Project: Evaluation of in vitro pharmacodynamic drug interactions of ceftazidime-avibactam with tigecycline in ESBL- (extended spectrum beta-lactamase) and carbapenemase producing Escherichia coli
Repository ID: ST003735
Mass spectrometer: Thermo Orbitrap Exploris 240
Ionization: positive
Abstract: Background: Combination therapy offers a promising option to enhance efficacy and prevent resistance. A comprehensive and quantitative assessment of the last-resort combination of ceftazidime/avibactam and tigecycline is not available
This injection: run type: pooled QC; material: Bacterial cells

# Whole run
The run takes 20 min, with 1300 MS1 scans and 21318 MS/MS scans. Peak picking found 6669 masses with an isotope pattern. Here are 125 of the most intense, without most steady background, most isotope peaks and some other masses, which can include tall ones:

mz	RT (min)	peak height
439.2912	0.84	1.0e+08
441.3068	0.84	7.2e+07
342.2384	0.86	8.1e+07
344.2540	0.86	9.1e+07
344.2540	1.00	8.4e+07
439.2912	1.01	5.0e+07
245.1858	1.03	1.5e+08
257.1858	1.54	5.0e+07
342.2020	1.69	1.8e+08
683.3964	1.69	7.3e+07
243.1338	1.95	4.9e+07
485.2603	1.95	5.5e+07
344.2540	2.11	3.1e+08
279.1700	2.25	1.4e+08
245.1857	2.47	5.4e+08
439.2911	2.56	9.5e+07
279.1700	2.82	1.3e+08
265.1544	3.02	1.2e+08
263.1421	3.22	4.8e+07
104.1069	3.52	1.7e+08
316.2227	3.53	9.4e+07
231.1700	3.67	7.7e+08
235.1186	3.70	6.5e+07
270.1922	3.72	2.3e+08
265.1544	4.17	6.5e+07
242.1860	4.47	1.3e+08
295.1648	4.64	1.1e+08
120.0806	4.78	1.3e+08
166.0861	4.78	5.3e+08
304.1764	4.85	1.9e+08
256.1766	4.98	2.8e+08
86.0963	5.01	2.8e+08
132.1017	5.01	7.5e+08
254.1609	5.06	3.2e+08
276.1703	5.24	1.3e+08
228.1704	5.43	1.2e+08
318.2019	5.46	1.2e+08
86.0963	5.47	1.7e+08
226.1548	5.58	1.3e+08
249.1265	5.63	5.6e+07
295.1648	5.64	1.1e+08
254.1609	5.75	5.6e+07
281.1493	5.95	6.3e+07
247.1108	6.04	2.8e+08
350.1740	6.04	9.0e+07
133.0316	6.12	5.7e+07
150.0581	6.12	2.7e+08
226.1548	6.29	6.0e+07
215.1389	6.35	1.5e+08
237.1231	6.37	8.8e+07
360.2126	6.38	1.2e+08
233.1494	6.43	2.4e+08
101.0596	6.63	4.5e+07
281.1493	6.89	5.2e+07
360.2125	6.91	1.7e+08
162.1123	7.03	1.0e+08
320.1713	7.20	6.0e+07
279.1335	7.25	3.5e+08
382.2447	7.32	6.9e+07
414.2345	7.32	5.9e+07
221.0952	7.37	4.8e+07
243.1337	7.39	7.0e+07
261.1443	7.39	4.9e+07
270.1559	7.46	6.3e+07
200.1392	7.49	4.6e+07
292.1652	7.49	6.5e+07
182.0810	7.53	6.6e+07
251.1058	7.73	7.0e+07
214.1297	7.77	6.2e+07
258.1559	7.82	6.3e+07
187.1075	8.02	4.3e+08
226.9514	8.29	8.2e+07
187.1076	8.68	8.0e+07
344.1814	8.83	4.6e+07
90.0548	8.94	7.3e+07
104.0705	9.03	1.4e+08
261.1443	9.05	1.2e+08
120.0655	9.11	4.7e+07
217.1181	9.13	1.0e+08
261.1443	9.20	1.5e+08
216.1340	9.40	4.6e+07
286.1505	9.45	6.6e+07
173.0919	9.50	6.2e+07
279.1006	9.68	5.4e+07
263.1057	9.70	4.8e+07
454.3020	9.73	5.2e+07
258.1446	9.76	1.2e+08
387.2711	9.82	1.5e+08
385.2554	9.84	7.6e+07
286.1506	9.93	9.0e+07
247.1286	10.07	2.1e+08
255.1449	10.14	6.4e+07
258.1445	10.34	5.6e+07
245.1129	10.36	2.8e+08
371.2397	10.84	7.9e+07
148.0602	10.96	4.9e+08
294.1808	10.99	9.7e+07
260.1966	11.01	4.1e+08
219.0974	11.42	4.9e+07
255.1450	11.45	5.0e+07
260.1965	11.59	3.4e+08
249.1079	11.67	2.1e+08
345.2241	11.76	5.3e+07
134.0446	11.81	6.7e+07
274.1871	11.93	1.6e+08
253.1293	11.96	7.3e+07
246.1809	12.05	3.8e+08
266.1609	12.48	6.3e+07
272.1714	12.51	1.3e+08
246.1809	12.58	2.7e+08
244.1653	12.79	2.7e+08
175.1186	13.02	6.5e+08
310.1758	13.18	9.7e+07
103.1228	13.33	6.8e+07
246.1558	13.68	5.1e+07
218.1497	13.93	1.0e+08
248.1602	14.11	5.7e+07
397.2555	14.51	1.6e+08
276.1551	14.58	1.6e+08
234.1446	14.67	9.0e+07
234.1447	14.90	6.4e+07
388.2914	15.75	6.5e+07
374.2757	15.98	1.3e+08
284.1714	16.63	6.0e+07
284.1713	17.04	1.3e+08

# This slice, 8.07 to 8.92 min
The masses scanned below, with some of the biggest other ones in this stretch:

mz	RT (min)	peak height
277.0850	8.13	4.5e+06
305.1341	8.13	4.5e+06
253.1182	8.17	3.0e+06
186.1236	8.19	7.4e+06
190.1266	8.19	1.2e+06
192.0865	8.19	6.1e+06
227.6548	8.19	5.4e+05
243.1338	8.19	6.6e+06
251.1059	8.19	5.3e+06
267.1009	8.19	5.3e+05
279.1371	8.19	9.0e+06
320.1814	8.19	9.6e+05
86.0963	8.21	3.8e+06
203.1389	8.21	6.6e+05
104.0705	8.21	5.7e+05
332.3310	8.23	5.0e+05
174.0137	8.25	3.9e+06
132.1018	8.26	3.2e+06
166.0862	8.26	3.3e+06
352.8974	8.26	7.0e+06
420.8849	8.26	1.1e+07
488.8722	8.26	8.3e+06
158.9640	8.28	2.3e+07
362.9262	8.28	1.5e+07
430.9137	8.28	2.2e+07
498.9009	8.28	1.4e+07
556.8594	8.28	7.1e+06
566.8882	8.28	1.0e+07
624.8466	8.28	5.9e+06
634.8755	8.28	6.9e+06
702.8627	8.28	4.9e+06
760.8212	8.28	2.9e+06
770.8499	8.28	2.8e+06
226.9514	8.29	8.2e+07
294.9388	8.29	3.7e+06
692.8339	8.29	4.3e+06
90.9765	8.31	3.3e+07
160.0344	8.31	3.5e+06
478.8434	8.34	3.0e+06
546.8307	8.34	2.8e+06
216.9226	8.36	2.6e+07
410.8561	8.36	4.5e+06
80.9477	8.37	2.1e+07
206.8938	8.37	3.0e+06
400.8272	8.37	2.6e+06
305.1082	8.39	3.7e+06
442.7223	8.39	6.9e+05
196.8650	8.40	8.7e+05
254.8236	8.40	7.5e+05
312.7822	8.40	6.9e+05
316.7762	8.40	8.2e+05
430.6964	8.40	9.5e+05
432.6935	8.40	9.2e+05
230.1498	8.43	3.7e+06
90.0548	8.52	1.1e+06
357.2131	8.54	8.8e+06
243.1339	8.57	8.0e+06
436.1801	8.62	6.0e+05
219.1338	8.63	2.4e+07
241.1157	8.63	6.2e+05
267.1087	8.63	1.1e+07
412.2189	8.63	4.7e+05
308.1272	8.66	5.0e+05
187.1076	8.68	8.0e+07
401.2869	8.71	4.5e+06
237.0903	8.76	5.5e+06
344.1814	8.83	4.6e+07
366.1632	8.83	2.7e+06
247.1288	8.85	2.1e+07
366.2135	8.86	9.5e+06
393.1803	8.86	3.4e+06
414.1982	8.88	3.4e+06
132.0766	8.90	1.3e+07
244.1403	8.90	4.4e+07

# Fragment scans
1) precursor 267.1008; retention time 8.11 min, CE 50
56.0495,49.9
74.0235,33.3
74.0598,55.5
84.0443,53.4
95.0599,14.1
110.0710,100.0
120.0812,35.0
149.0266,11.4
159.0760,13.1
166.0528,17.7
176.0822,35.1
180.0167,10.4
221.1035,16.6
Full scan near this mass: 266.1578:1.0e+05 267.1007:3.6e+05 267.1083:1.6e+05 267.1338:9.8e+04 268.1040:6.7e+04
C9H19N2O5S+; most likely C9H18N2O5S as [M+H]+. No structure assigned. Class: Carboxylic acids and derivatives.
Peak formulas, by exact mass:
  m/z 166.0528 C5H12NO3S+
  m/z 159.0760 C6H11N2O3+
  m/z 149.0266 C5H9O3S+
  m/z 120.0812 C8H10N+
  m/z 95.0599 C5H7N2+
  m/z 84.0443 C4H6NO+
  m/z 74.0598 C3H8NO+
  m/z 74.0235 C2H4NO2+
  m/z 56.0495 C3H6N+

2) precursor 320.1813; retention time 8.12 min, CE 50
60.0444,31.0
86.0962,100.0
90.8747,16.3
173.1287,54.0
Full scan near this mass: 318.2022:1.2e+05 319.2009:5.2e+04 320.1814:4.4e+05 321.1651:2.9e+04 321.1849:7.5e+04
Best ion formula, uncertain: C13H26N3O6+.
Peak formulas, by exact mass:
  m/z 173.1287 C8H17N2O2+
  m/z 86.0962 C5H12N+
  m/z 60.0444 C2H6NO+
Ranked candidates for C13H25N3O6 [M+H]+:
  Ser-Ile-Thr, CCC(C)C(NC(=O)C(N)CO)C(=O)NC(C(=O)O)C(C)O (0.08)
  Ser-Leu-Thr, CC(C)CC(NC(=O)C(N)CO)C(=O)NC(C(=O)O)C(C)O (0.06)
  something else (0.86)

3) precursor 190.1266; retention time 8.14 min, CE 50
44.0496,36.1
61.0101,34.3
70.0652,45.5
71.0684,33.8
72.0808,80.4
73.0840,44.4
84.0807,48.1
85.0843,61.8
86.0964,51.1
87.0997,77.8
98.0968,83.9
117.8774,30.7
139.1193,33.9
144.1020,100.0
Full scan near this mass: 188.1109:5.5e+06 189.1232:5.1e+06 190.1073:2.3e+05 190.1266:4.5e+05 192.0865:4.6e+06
Best ion formula, uncertain: C9H20NOS+. A better scan would help confirm this. Some main peaks are unassigned, so the spectrum may be mixed.

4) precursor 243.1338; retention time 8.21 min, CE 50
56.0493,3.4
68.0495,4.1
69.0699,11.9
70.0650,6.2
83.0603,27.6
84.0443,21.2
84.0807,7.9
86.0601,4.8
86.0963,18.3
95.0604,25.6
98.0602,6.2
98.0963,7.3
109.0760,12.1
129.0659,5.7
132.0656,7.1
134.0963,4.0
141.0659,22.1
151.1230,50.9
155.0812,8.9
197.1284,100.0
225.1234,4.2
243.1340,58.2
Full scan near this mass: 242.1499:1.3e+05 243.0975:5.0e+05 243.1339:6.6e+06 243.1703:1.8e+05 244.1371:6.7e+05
Composition C11H19N2O4+; not identified further. Class: Carboxylic acids and derivatives. May be an in-source fragment.
Peak formulas, by exact mass:
  m/z 243.1340 C11H19N2O4+ (precursor)
  m/z 225.1234 C11H17N2O3+
  m/z 197.1284 C10H17N2O2+
  m/z 155.0812 C7H11N2O2+
  m/z 151.1230 C9H15N2+
  m/z 141.0659 C6H9N2O2+
  m/z 134.0963 C9H12N+
  m/z 132.0656 C5H10NO3+
  m/z 129.0659 C5H9N2O2+
  m/z 109.0760 C6H9N2+
  m/z 98.0963 C6H12N+
  m/z 98.0602 C5H8NO+
  m/z 95.0604 C5H7N2+
  m/z 86.0963 C5H12N+
  m/z 86.0601 C4H8NO+
  m/z 84.0807 C5H10N+
  m/z 84.0443 C4H6NO+
  m/z 83.0603 C4H7N2+
  m/z 70.0650 C4H8N+
  m/z 69.0699 C5H9+
  m/z 68.0495 C4H6N+

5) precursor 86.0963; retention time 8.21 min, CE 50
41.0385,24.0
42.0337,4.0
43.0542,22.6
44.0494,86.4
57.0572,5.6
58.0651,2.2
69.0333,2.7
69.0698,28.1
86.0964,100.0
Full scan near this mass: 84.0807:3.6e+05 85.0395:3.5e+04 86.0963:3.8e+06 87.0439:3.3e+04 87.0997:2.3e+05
Composition C5H12N+; not identified further. May be an in-source fragment.
Peak formulas, by exact mass:
  m/z 86.0964 C5H12N+ (precursor)
  m/z 69.0698 C5H9+
  m/z 44.0494 C2H6N+
  m/z 43.0542 C3H7+
  m/z 42.0337 C2H4N+
  m/z 41.0385 C3H5+

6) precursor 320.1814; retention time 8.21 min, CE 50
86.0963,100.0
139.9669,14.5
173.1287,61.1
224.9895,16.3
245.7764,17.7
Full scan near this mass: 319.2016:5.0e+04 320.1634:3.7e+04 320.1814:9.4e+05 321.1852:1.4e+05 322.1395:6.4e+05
Best ion formula, uncertain: C13H26N3O6+.
Peak formulas, by exact mass:
  m/z 173.1287 C8H17N2O2+
  m/z 86.0963 C5H12N+
Ranked candidates for C13H25N3O6 [M+H]+:
  Ser-Ile-Thr, CCC(C)C(NC(=O)C(N)CO)C(=O)NC(C(=O)O)C(C)O (0.15)
  Ser-Leu-Thr, CC(C)CC(NC(=O)C(N)CO)C(=O)NC(C(=O)O)C(C)O (0.03)
  Leu-Ser-Thr, CC(C)CC(N)C(=O)NC(CO)C(=O)NC(C(=O)O)C(C)O (0.03)
  something else (0.79)

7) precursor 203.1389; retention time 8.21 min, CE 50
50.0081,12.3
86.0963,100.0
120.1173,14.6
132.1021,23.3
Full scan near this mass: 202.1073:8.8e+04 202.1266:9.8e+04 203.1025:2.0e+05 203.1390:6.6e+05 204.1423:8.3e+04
C9H19N2O3+; most likely C9H18N2O3 as [M+H]+. No structure assigned. Class: Carboxylic acids and derivatives.
Peak formulas, by exact mass:
  m/z 132.1021 C6H14NO2+
  m/z 86.0963 C5H12N+

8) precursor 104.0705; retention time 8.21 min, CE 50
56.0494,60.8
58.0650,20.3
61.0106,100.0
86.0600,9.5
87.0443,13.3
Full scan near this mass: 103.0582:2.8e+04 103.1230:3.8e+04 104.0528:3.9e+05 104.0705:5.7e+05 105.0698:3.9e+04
C4H10NO2+; most likely C4H9NO2 as [M+H]+. No structure assigned. Some main peaks are unassigned, so the spectrum may be mixed.

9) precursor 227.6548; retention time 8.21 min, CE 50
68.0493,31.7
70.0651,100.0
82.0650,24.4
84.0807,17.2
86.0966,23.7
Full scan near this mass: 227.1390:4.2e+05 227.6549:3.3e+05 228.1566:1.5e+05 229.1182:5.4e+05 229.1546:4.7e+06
No formula scored well. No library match.

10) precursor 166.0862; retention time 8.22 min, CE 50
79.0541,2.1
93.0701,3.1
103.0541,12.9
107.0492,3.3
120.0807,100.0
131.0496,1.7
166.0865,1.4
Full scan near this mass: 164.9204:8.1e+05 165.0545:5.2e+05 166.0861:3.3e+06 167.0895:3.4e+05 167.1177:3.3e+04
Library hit: Phenylalanine; C9H11NO2; [M+H]+; NC(Cc1ccccc1)C(=O)O. (Carboxylic acids and derivatives).
Peak formulas, by exact mass:
  m/z 166.0865 C9H12NO2+ (precursor)
  m/z 131.0496 C9H7O+
  m/z 120.0807 C8H10N+
  m/z 107.0492 C7H7O+
  m/z 103.0541 C8H7+
  m/z 93.0701 C7H9+
  m/z 79.0541 C6H7+

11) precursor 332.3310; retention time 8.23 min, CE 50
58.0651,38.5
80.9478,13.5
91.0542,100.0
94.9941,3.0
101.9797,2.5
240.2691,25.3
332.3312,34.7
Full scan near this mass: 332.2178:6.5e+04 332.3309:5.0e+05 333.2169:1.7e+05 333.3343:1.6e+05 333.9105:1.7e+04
Composition C23H42N+; not identified further. Class: Benzene and substituted derivatives.
Peak formulas, by exact mass:
  m/z 332.3312 C23H42N+ (precursor)
  m/z 240.2691 C16H34N+
  m/z 91.0542 C7H7+
  m/z 58.0651 C3H8N+

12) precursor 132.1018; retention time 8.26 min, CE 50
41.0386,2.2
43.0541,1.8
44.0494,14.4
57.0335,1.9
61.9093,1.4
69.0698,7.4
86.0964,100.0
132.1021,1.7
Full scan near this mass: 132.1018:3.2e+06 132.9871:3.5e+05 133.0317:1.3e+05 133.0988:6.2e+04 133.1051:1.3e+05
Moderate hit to Leucine, CC(C)CC(N)C(=O)O; C6H13NO2 as [M+H]+. The formula is firmer than the structure. Alternative with the same formula: Norleucine (CCCCC(N)C(=O)O). (Organic acids and derivatives > Carboxylic acids and derivatives).
Peak formulas, by exact mass:
  m/z 132.1021 C6H14NO2+ (precursor)
  m/z 86.0964 C5H12N+
  m/z 69.0698 C5H9+
  m/z 44.0494 C2H6N+
  m/z 43.0541 C3H7+
  m/z 41.0386 C3H5+

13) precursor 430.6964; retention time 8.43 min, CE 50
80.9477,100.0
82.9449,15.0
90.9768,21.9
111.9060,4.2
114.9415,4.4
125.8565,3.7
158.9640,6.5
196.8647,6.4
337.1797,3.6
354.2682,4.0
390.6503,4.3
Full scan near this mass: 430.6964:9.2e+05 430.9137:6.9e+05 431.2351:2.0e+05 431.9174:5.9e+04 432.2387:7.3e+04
Reads as inorganic or metal-containing ion.

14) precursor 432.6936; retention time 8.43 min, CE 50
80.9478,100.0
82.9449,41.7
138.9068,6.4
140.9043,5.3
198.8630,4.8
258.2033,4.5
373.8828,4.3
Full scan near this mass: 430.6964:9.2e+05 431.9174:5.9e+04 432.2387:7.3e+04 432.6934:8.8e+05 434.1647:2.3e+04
Reads as inorganic or metal-containing ion.

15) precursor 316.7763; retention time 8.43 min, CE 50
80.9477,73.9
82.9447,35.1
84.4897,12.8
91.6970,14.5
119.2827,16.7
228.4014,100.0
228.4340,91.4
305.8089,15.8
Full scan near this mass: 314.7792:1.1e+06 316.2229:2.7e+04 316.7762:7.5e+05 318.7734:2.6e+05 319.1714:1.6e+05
Reads as inorganic or metal-containing ion. A better scan would help confirm this.

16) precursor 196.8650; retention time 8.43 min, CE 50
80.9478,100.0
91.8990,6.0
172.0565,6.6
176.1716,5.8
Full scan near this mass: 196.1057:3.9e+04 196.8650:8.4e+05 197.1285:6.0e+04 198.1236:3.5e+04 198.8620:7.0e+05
Reads as inorganic or metal-containing ion.

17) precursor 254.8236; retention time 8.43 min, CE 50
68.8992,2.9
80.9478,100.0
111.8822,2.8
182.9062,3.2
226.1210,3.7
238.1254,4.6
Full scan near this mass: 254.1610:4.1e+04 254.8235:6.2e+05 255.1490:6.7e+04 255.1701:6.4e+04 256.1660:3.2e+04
Reads as inorganic or metal-containing ion.

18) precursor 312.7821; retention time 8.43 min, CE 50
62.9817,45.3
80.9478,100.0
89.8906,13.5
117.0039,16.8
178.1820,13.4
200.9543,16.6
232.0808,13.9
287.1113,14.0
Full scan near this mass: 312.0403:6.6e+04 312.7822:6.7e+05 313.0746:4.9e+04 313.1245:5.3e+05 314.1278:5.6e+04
Reads as salt cluster ion (Cl5Na6+).

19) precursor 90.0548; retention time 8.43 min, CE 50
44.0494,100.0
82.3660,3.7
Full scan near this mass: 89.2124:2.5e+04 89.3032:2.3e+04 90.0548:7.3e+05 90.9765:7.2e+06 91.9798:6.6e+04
Composition C3H8NO2+; not identified further. A better scan would help confirm this.
Peak formulas, by exact mass:
  m/z 44.0494 C2H6N+
Ranked candidates for C3H7NO2 [M+H]+:
  Alanine, CC(N)C(=O)O (0.10)
  Sarcosine, CNCC(=O)O (0.03)
  beta-Alanine, NCCC(=O)O (0.03)
  something else (0.84)

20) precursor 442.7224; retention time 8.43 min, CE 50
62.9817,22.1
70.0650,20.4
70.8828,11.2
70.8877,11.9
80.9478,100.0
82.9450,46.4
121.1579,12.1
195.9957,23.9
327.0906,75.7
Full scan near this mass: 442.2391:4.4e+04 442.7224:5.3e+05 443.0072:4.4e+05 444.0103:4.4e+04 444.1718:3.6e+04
Reads as inorganic or metal-containing ion.

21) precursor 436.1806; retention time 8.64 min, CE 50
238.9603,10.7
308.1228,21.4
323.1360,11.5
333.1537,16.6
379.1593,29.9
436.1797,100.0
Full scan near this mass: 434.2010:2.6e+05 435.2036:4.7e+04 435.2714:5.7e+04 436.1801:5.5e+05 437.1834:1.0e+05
C17H27N5NaO7+; most likely C17H27N5O7 as [M+Na]+. No structure assigned. Class: Polypeptides.
Peak formulas, by exact mass:
  m/z 436.1797 C17H27N5NaO7+ (precursor)
  m/z 379.1593 C15H24N4NaO6+
  m/z 333.1537 C14H22N4NaO4+
  m/z 308.1228 C14H21NaO6+•
Ranked candidates for C17H27N5O7 [M+Na]+:
  CC(=O)NC(C)C(=O)N1CCCC1C(=O)NCC(=O)NC(C)C(=O)NCC(=O)O (in silico) (0.14)
  something else (0.86)

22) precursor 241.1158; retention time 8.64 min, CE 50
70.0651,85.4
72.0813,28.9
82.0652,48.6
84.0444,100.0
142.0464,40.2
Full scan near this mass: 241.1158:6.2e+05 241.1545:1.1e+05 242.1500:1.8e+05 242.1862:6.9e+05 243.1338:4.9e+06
Composition C9H18N2NaO4+; not identified further. Another ion of the same compound would help confirm this.
Peak formulas, by exact mass:
  m/z 142.0464 C4H9NNaO3+
  m/z 84.0444 C4H6NO+
  m/z 82.0652 C5H8N+
  m/z 72.0813 C4H10N+
  m/z 70.0651 C4H8N+

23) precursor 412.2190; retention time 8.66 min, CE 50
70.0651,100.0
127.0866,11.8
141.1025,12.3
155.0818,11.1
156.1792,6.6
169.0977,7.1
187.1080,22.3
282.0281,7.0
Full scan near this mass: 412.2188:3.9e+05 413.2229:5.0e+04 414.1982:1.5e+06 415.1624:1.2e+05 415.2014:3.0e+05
C18H30N5O6+; most likely C18H29N5O6 as [M+H]+. No structure assigned. Class: Polypeptides.
Peak formulas, by exact mass:
  m/z 187.1080 C8H15N2O3+
  m/z 169.0977 C8H13N2O2+
  m/z 155.0818 C7H11N2O2+
  m/z 141.1025 C7H13N2O+
  m/z 127.0866 C6H11N2O+
  m/z 70.0651 C4H8N+
Ranked candidates for C18H29N5O6 [M+H]+:
  CC(NC(=O)C1CCCN1C(=O)CNC(=O)C(C)NC(=O)C1CCCN1)C(=O)O (in silico) (0.13)
  CC(N)C(=O)N1CCCC1C(=O)NCC(=O)N1CCCC1C(=O)NC(C)C(=O)O (in silico) (0.03)
  something else (0.84)

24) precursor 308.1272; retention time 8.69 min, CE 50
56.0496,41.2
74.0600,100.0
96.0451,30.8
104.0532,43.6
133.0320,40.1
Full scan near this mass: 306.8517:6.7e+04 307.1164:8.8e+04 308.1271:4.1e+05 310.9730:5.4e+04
C11H22N3O5S+; most likely C11H21N3O5S as [M+H]+. No structure assigned. Class: Carboxylic acids and derivatives.
Peak formulas, by exact mass:
  m/z 133.0320 C5H9O2S+
  m/z 104.0532 C4H10NS+
  m/z 96.0451 C5H6NO+
  m/z 74.0600 C3H8NO+
  m/z 56.0496 C3H6N+
Ranked candidates for C11H21N3O5S [M+H]+:
  Thr-Gly-Met, CSCCC(NC(=O)CNC(=O)C(N)C(C)O)C(=O)O (0.28)
  Met-Thr-Gly, CSCCC(N)C(=O)NC(C(=O)NCC(=O)O)C(C)O (0.06)
  Thr-Met-Gly, CSCCC(NC(=O)C(N)C(C)O)C(=O)NCC(=O)O (0.06)
  CNC(CO)C(=O)NCC(=O)NC(CCSC)C(=O)O (in silico) (0.04)
  CNC(CO)C(=O)NC(CCSC)C(=O)NCC(=O)O (in silico) (0.03)
  something else (0.53)

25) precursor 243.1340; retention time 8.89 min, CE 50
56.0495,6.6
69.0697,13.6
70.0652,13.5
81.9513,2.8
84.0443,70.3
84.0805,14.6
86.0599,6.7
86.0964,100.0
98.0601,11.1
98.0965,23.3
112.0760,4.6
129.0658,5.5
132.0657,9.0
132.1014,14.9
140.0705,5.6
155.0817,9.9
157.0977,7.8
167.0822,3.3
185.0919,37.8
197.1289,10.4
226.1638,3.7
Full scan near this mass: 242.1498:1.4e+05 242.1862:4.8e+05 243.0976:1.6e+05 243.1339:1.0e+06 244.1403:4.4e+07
Neutral losses: CH2O2 to 197.1289. Small ions: 155.0817 C7H11N2O2+, 140.0705 C7H10NO2+, 132.1014 C6H14NO2+, 132.0657 C5H10NO3+, 129.0658 C5H9N2O2+, 98.0965 C6H12N+, 98.0601 C5H8NO+, 86.0964 C5H12N+, 86.0599 C4H8NO+, 84.0805 C5H10N+, 84.0443 C4H6NO+, 70.0652 C4H8N+, 69.0697 C5H9+, 56.0495 C3H6N+. No formula scored well. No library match. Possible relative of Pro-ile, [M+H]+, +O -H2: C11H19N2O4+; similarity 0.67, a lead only.

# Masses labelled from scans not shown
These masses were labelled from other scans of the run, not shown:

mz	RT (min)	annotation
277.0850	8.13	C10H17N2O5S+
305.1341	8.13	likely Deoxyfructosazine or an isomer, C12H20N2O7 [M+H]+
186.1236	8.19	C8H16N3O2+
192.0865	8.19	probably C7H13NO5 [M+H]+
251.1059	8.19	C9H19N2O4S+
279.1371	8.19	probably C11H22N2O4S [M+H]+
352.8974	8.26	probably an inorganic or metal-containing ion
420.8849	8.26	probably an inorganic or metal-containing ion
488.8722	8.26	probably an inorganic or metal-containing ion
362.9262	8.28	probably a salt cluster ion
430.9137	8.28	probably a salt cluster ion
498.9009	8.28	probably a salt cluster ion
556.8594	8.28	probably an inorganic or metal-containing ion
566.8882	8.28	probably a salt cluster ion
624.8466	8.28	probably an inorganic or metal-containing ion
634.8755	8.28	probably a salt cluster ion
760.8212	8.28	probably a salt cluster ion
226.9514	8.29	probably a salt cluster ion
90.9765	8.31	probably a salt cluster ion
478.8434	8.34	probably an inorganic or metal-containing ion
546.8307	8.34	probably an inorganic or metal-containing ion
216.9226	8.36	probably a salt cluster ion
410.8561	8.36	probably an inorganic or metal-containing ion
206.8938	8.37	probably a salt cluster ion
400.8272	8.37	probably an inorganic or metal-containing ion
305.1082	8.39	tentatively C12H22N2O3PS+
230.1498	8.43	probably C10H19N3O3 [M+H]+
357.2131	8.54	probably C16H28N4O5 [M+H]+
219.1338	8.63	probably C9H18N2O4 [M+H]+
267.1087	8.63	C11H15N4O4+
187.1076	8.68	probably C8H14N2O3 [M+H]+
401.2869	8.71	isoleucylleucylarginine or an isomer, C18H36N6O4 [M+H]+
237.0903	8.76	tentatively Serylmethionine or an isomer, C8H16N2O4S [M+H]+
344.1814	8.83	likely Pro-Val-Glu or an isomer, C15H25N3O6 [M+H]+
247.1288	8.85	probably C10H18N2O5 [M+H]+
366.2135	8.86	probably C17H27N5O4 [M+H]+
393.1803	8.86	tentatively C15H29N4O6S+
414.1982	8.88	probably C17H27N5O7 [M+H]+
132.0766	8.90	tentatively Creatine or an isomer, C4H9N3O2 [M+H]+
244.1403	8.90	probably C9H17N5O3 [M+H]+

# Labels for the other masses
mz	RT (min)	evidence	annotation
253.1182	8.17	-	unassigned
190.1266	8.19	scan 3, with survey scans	probably an isotope peak of 189.1232, and not the ion that its scan alone suggests
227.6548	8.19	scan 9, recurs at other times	unassigned (perhaps background, or a peak's tail)
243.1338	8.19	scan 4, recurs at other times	C11H19N2O4+ (perhaps background, or a peak's tail)
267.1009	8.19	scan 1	probably C9H18N2O5S [M+H]+
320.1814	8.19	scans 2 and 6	tentatively C13H26N3O6+
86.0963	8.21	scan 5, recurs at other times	C5H12N+ (perhaps background, or a peak's tail)
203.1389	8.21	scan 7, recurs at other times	probably C9H18N2O3 [M+H]+ (perhaps background, or a peak's tail)
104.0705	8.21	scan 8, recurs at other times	probably C4H9NO2 [M+H]+ (the spectrum may be mixed) (perhaps background, or a peak's tail)
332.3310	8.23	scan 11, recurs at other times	C23H42N+ (perhaps background, or a peak's tail)
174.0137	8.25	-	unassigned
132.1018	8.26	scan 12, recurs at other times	tentatively Leucine or an isomer, C6H13NO2 [M+H]+ (perhaps background, or a peak's tail)
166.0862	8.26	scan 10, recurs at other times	putatively Phenylalanine, C9H11NO2 [M+H]+ (perhaps background, or a peak's tail)
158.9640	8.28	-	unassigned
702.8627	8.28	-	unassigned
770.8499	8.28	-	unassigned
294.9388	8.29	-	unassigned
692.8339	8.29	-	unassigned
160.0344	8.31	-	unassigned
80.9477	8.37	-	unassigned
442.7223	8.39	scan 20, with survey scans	probably an isotope peak of 440.7252
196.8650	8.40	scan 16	probably an inorganic or metal-containing ion
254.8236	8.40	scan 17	probably an inorganic or metal-containing ion
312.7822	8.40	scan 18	probably a salt cluster ion
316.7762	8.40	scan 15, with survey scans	probably an isotope peak of 314.7792
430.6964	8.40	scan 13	probably an inorganic or metal-containing ion
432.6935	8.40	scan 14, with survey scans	probably an isotope peak of 430.6964
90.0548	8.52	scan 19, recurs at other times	probably C3H8NO2+ (perhaps background, or a peak's tail)
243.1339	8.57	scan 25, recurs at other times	unassigned (perhaps background, or a peak's tail)
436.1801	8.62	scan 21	probably C17H27N5O7 [M+Na]+
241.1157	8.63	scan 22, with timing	probably [M+Na]+ of the molecule that gives 219.1338 (C9H18N2O4)
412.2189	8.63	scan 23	probably C18H29N5O6 [M+H]+
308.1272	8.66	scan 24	probably C11H21N3O5S [M+H]+
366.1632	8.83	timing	probably [M+Na]+ of the molecule that gives 344.1814 (likely Pro-Val-Glu or an isomer)

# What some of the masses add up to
- At 8.63 min, 2 masses probably come from one molecule, C9H18N2O4: 219.1338 [M+H]+ and 241.1157 [M+Na]+.
- At 8.83 min, 2 masses probably come from one molecule, likely Pro-Val-Glu or an isomer (C15H25N3O6): 344.1814 [M+H]+ and 366.1632 [M+Na]+.